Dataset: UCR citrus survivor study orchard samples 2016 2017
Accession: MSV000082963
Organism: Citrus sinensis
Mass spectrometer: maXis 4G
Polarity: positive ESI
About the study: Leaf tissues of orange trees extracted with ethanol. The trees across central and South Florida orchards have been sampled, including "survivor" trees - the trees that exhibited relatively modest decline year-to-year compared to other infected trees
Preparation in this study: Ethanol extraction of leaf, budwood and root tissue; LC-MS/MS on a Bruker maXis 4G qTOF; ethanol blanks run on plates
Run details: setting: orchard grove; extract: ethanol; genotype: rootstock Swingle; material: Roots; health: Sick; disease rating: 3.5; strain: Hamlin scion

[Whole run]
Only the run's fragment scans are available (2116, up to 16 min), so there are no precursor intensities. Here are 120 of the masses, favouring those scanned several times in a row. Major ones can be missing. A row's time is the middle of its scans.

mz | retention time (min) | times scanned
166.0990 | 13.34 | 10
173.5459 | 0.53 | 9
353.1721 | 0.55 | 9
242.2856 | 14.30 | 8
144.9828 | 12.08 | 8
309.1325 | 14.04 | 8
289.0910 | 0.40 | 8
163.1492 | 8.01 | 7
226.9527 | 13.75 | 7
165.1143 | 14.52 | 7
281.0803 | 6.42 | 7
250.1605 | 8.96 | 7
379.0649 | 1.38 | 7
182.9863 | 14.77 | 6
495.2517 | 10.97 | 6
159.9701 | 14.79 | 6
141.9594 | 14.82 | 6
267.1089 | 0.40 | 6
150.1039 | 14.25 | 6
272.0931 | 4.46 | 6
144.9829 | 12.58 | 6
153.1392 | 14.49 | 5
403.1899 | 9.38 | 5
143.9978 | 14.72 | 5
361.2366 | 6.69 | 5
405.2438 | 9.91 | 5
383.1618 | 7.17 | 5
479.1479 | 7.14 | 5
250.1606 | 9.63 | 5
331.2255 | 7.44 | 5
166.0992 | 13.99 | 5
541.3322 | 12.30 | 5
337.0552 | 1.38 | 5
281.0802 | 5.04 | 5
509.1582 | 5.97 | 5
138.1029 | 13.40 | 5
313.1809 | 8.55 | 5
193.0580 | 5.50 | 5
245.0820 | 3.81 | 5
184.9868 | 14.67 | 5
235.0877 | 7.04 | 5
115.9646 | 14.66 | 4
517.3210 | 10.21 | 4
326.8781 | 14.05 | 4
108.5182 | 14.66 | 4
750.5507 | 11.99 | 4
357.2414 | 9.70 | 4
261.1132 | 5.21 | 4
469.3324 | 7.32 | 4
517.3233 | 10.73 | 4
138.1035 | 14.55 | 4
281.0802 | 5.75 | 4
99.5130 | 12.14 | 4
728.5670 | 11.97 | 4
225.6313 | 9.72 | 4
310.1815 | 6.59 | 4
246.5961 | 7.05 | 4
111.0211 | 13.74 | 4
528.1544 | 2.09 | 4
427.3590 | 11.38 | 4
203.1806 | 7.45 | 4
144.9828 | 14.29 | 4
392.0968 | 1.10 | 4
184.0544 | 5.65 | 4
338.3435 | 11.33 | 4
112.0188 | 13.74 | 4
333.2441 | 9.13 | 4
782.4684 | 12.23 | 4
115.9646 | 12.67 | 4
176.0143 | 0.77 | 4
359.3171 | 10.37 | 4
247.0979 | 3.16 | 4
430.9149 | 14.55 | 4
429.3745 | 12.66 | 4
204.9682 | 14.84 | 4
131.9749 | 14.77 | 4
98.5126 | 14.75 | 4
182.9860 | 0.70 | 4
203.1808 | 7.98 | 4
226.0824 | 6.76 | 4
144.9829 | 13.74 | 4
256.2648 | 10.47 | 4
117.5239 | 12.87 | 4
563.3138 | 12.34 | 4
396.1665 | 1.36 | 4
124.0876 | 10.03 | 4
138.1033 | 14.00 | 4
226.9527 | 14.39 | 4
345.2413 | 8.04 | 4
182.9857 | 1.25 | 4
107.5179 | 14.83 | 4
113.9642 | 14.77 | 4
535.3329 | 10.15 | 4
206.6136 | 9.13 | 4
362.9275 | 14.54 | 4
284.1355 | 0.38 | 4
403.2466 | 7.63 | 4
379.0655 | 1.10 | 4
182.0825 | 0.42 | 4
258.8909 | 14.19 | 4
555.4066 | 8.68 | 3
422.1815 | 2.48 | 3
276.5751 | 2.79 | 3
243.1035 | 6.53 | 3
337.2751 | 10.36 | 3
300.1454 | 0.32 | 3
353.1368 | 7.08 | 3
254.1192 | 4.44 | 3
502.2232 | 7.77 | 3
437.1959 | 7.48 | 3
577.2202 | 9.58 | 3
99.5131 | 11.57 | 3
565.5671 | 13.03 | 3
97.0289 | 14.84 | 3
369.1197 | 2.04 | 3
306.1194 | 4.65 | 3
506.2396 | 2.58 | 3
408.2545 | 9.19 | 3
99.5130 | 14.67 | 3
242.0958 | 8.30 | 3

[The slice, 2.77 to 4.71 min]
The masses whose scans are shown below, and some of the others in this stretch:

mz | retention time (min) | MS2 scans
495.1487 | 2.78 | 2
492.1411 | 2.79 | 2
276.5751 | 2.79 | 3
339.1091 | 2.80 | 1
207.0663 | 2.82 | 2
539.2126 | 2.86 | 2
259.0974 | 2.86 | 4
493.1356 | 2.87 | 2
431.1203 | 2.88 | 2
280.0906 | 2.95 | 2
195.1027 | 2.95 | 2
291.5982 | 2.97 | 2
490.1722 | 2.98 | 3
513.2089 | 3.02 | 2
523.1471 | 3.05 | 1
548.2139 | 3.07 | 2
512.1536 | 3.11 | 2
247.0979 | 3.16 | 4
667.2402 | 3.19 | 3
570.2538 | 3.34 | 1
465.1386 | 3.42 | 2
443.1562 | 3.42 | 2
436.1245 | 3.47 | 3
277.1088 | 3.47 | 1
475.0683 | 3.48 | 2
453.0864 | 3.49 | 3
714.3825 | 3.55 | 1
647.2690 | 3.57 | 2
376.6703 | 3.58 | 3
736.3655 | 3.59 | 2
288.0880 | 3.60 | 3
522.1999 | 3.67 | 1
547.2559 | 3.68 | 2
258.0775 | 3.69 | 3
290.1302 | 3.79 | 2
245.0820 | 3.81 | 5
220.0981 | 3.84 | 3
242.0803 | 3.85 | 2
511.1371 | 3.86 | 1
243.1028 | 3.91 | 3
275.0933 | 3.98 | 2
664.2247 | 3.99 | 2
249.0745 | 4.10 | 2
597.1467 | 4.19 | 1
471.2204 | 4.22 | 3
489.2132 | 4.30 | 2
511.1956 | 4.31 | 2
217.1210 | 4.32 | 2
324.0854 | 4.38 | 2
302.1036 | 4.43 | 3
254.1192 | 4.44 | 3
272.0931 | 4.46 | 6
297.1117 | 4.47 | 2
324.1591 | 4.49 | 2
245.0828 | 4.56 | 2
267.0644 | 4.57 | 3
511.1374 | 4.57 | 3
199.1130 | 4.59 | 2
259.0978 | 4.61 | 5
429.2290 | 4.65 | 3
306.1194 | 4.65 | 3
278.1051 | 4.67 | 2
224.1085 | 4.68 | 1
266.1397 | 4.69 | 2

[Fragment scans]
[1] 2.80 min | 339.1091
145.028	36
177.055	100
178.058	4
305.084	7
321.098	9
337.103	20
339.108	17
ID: The ion is C16H19O8+. (p = 0.99). Likely class: Cinnamic acids and derivatives.
Peaks: 145.028 C9H5O2+ | 177.055 C10H9O3+ | 321.098 C16H17O7+ (H2O lost)

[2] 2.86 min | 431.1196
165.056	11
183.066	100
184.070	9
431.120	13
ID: Likely formula C18H22O12 ([M+H]+, ion C18H23O12+). (p = 0.93). Likely class: Organooxygen compounds.
Peaks: 165.056 C9H9O3+ | 183.066 C9H11O4+ | 431.120 precursor

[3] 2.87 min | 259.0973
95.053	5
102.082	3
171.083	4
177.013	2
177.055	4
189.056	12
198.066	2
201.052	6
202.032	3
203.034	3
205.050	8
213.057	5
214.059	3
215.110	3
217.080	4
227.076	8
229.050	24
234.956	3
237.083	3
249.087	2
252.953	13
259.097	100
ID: The ion is C15H15O4+. (p = 0.94).
Chance of each structure for C15H14O4 [M+H]+: 5-Methoxyseselin, COc1cc2c(c3oc(=O)ccc13)C=CC(C)(C)O2 0.10 | 4-methoxy-8,8-dimethylpyrano[2,3-f]chromen-2-one, COc1cc(=O)oc2c3c(ccc12)OC(C)(C)C=C3 0.08 | Xanthoxyletin, COc1c2c(cc3oc(=O)ccc13)OC(C)(C)C=C2 0.07 | 3-methoxy-8,8-dimethylpyrano[2,3-f]chromen-2-one, COc1cc2ccc3c(c2oc1=O)C=CC(C)(C)O3 0.05 | 5-methoxy-2,2-dimethylpyrano[3,2-h]chromen-9-one, COc1cc2ccc(=O)oc2c2c1C=CC(C)(C)O2 0.03 | none of these 0.67
Peaks: 171.083 C12H11O+ (C3H4O3 lost) | 177.055 C10H9O3+ (C5H6O lost) | 189.056 C11H9O3+ (C4H6O lost) | 203.034 C11H7O4+ (C4H8 lost) | 205.050 C11H9O4+ (C4H6 lost) | 213.057 C13H9O3+ (C2H6O lost) | 229.050 C13H9O4+ (C2H6 lost) | 259.097 precursor

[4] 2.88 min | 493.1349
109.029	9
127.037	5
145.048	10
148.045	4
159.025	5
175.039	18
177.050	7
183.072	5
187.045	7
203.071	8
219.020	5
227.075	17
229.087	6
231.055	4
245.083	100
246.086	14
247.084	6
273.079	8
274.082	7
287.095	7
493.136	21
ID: The ion is C23H25O12+. (p = 0.99). Likely class: Coumarins and derivatives.
Peaks: 109.029 C6H5O2+ | 175.039 C10H7O3+ | 187.045 C4H11O8+ | 203.071 C12H11O3+ | 229.087 C14H13O3+ | 245.083 C14H13O4+ | 247.084 C10H15O7+ | 273.079 C15H13O5+ | 287.095 C16H15O5+ | 493.136 precursor

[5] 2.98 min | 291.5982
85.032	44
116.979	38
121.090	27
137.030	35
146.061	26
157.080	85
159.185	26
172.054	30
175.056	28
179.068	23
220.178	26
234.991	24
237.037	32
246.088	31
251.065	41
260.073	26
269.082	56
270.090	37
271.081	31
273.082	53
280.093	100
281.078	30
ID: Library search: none. Formula: undetermined.

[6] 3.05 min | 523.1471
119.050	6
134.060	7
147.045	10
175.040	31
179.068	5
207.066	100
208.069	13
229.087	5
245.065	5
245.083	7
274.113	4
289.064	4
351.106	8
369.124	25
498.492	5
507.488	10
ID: Likely formula C24H26O13 ([M+H]+, ion C24H27O13+). (p = 0.93). Likely class: Organooxygen compounds.
Peaks: 119.050 C8H7O+ | 147.045 C9H7O2+ | 175.040 C10H7O3+ | 207.066 C11H11O4+ | 229.087 C14H13O3+ | 245.065 C10H13O7+ | 245.083 C14H13O4+ | 351.106 C17H19O8+

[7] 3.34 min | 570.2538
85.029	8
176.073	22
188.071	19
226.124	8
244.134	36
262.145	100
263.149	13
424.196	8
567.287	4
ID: Likely formula C27H39NO12 ([M+H]+, ion C27H40NO12+). (p = 0.94).
Peaks: 85.029 C4H5O2+ | 176.073 C10H10NO2+ | 188.071 C11H10NO2+ | 226.124 C15H16NO+ | 244.134 C15H18NO2+ | 262.145 C15H20NO3+

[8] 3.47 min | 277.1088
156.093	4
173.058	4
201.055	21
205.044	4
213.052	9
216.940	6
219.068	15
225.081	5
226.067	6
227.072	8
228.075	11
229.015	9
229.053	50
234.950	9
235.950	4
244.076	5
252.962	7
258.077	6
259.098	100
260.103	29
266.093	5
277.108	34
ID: Likely formula C15H16O5 ([M+H]+, ion C15H17O5+). A better scan would help confirm this. (p = 0.73).
Peaks: 201.055 C12H9O3+ (C3H8O2 lost) | 219.068 C12H11O4+ (C3H6O lost) | 227.072 C14H11O3+ | 229.053 C13H9O4+ | 259.098 C15H15O4+ (H2O lost) | 277.108 precursor

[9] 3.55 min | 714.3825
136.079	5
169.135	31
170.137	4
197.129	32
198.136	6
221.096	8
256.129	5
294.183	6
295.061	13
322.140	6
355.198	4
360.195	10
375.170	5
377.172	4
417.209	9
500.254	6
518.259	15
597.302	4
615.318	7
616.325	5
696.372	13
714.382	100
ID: The ion is C35H52N7O9+. (p = 0.99). Likely class: Carboxylic acids and derivatives.
Peaks: 169.135 C9H17N2O+ | 197.129 C10H17N2O2+ | 198.136 C8H16N5O+ | 221.096 C16H13O+ | 294.183 C15H24N3O3+ | 500.254 C25H34N5O6+ | 597.302 C30H41N6O7+ | 615.318 C30H43N6O8+ (C5H9NO lost) | 696.372 C35H50N7O8+ (H2O lost) | 714.382 precursor

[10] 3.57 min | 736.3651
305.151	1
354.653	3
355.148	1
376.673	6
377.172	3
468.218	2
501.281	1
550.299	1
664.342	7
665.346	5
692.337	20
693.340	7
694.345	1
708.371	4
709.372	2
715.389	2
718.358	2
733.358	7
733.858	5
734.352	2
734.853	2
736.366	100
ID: Likely formula C35H51N7O9 ([M+Na]+, ion C35H51N7NaO9+). (p = 0.93). Likely class: Carboxylic acids and derivatives.
Peaks: 692.337 C33H47N7NaO8+ (C2H4O lost) | 708.371 C34H51N7NaO8+ (CO lost) | 718.358 C35H49N7NaO8+ (H2O lost) | 736.366 precursor

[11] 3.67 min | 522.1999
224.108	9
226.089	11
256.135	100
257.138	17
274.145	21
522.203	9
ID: Ion formula probably C25H32NO11+. (p = 0.79).
Peaks: 224.108 C15H14NO+ | 226.089 C14H12NO2+ | 256.135 C16H18NO2+ | 274.145 C16H20NO3+ | 522.203 precursor

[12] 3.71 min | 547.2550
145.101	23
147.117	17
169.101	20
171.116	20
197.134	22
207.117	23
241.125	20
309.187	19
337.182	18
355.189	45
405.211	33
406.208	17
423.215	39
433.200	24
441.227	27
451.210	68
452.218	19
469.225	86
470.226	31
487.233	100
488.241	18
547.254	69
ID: The ion is C29H39O10+. (p = 0.99).
Peaks: 145.101 C11H13+ | 147.117 C11H15+ | 169.101 C13H13+ | 197.134 C15H17+ | 207.117 C16H15+ | 241.125 C16H17O2+ | 309.187 C21H25O2+ | 337.182 C22H25O3+ | 433.200 C27H29O5+ | 441.227 C26H33O6+ | 451.210 C27H31O6+ | 469.225 C27H33O7+ (C2H6O3 lost) | 487.233 C27H35O8+ (C2H4O2 lost) | 547.254 precursor

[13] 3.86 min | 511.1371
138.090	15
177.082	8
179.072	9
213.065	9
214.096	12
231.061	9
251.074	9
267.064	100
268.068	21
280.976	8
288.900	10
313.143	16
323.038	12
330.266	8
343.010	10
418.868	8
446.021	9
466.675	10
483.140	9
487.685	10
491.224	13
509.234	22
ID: The ion is C28H24NaO8+. (p = 0.90). Likely class: Coumarins and derivatives. Another ion of the same compound would help confirm this.
Peaks: 179.072 C10H11O3+ | 483.140 C27H24NaO7+ (CO lost)

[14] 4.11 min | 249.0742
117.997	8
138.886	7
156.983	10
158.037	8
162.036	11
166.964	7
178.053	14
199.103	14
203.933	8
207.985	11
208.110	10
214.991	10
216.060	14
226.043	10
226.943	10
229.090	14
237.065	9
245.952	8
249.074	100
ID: Ion formula probably C11H14NaO5+. Another ion of the same compound would help confirm this.

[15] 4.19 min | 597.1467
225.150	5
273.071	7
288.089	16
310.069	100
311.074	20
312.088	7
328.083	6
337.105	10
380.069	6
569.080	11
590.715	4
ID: The ion is C30H26N2NaO10+. (p = 0.96).
Peaks: 288.089 C15H14NO5+

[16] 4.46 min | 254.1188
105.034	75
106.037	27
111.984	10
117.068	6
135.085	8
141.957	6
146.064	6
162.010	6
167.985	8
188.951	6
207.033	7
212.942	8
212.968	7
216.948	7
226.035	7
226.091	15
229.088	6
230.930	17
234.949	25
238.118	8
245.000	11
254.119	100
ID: Ion formula probably C16H16NO2+. A better scan would help confirm this.

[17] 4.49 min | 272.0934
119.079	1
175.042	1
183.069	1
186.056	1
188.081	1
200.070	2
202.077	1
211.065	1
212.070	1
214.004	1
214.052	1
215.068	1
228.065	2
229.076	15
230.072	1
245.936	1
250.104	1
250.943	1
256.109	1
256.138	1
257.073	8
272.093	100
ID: Likely formula C15H13NO4 ([M+H]+, ion C15H14NO4+). A better scan would help confirm this. (p = 0.72).
Peaks: 186.056 C11H8NO2+ (C4H6O2 lost) | 200.070 C12H10NO2+ (C3H4O2 lost) | 212.070 C13H10NO2+ (C2H4O2 lost) | 214.052 C12H8NO3+ (C3H6O lost) | 272.093 precursor

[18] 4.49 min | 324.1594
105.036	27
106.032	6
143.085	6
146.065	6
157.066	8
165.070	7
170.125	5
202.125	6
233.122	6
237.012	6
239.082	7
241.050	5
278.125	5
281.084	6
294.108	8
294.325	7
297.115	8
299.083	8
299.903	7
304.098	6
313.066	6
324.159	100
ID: Ion formula probably C20H22NO3+. A better scan would help confirm this.

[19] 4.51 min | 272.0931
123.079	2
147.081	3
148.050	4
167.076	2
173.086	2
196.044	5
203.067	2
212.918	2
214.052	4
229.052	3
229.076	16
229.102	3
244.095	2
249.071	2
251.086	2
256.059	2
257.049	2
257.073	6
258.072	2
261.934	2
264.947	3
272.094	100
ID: The ion is C15H14NO4+. A better scan would help confirm this.

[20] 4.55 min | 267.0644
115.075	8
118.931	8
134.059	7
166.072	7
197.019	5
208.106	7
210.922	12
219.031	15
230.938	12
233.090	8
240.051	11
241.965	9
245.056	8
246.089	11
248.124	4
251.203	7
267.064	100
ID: Ion formula probably C14H12NaO4+. Another ion of the same compound would help confirm this.

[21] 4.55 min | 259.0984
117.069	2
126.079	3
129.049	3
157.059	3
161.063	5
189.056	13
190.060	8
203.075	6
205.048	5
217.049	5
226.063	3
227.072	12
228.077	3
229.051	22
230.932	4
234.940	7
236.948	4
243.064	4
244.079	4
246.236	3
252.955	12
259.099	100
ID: The ion is C15H15O4+. A better scan would help confirm this.

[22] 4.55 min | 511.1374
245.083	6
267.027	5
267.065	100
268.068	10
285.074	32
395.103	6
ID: Ion formula probably C28H24NaO8+. (p = 0.67).
Peaks: 245.083 C14H13O4+ | 267.027 C13H8NaO5+ | 285.074 C14H14NaO5+

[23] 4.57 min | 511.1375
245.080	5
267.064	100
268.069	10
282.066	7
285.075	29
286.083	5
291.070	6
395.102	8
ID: Ion formula probably C28H24NaO8+. (p = 0.67).
Peaks: 267.064 C14H12NaO4+

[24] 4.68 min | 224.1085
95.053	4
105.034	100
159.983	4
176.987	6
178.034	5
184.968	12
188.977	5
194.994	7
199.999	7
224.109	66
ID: The ion is C15H14NO+. A better scan would help confirm this. (p = 0.95).
Peaks: 105.034 C7H5O+ | 224.109 precursor

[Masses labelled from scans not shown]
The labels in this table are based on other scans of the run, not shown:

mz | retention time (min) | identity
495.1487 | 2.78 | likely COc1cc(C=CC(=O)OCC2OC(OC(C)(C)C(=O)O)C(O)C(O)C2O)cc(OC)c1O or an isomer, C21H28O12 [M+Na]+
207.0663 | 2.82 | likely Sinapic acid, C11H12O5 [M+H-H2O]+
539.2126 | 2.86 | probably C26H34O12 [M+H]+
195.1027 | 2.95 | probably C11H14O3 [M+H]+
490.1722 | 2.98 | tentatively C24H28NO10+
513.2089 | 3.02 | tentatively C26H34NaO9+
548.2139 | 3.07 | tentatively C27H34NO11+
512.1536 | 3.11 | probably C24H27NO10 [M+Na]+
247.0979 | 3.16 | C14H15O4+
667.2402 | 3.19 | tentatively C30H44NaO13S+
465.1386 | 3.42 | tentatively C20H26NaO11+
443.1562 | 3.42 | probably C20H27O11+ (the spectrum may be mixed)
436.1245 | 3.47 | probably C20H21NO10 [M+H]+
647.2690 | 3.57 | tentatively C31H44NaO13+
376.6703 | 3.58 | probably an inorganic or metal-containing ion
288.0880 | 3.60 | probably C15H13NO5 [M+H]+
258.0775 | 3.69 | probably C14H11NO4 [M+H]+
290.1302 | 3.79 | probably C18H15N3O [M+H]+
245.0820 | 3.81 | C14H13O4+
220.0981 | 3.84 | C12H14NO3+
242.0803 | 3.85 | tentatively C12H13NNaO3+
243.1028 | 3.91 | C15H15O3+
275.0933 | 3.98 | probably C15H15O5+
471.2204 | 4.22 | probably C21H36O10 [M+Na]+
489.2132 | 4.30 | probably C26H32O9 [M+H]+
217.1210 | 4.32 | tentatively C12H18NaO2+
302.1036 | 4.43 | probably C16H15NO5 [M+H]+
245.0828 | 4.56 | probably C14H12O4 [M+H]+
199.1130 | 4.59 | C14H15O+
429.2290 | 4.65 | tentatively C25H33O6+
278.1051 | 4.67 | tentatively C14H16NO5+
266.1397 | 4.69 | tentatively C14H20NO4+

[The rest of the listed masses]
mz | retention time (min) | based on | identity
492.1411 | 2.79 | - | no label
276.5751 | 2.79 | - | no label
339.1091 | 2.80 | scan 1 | C16H19O8+
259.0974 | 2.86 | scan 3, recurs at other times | C15H15O4+ (perhaps background, or a peak's tail)
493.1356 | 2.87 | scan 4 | C23H25O12+
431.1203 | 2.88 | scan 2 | probably C18H22O12 [M+H]+
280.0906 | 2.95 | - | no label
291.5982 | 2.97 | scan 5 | no label
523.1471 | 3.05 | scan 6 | probably C24H26O13 [M+H]+
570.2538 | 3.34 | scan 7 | probably C27H39NO12 [M+H]+
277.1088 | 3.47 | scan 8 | probably C15H16O5 [M+H]+
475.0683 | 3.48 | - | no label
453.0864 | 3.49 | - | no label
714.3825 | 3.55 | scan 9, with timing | probably [M+H]+ of the molecule that gives 736.3655 (C35H51N7O9)
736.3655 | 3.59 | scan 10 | probably C35H51N7O9 [M+Na]+
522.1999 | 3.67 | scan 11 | tentatively C25H32NO11+
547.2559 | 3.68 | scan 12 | C29H39O10+
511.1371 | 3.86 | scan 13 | probably C28H24NaO8+
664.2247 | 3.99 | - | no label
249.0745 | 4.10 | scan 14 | tentatively C11H14NaO5+
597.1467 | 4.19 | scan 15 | C30H26N2NaO10+
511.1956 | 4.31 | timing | probably [M+Na]+ of the molecule that gives 489.2132 (C26H32O9)
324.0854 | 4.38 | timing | probably [M+Na]+ of the molecule that gives 302.1036 (C16H15NO5)
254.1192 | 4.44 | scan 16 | tentatively C16H16NO2+
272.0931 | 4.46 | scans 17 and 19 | probably C15H13NO4 [M+H]+
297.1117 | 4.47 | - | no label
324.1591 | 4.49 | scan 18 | tentatively C20H22NO3+
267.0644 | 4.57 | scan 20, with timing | probably [M+Na]+ of the molecule that gives 245.0828 (C14H12O4)
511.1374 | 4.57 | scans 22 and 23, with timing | probably [2M+Na]+ of the molecule that gives 245.0828 (C14H12O4)
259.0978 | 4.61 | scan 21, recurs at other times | probably C15H15O4+ (perhaps background, or a peak's tail)
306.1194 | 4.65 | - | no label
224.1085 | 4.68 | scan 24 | probably C15H14NO+

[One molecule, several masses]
- At 3.59 min, 2 masses probably come from one molecule, C35H51N7O9: 736.3655 [M+Na]+ and 714.3825 [M+H]+.
- At 4.30 min, 2 masses probably come from one molecule, C26H32O9: 489.2132 [M+H]+ and 511.1956 [M+Na]+.
- At 4.43 min, 2 masses probably come from one molecule, C16H15NO5: 302.1036 [M+H]+ and 324.0854 [M+Na]+.
- At 4.56 min, 3 masses probably come from one molecule, C14H12O4: 245.0828 [M+H]+, 267.0644 [M+Na]+ and 511.1374 [2M+Na]+.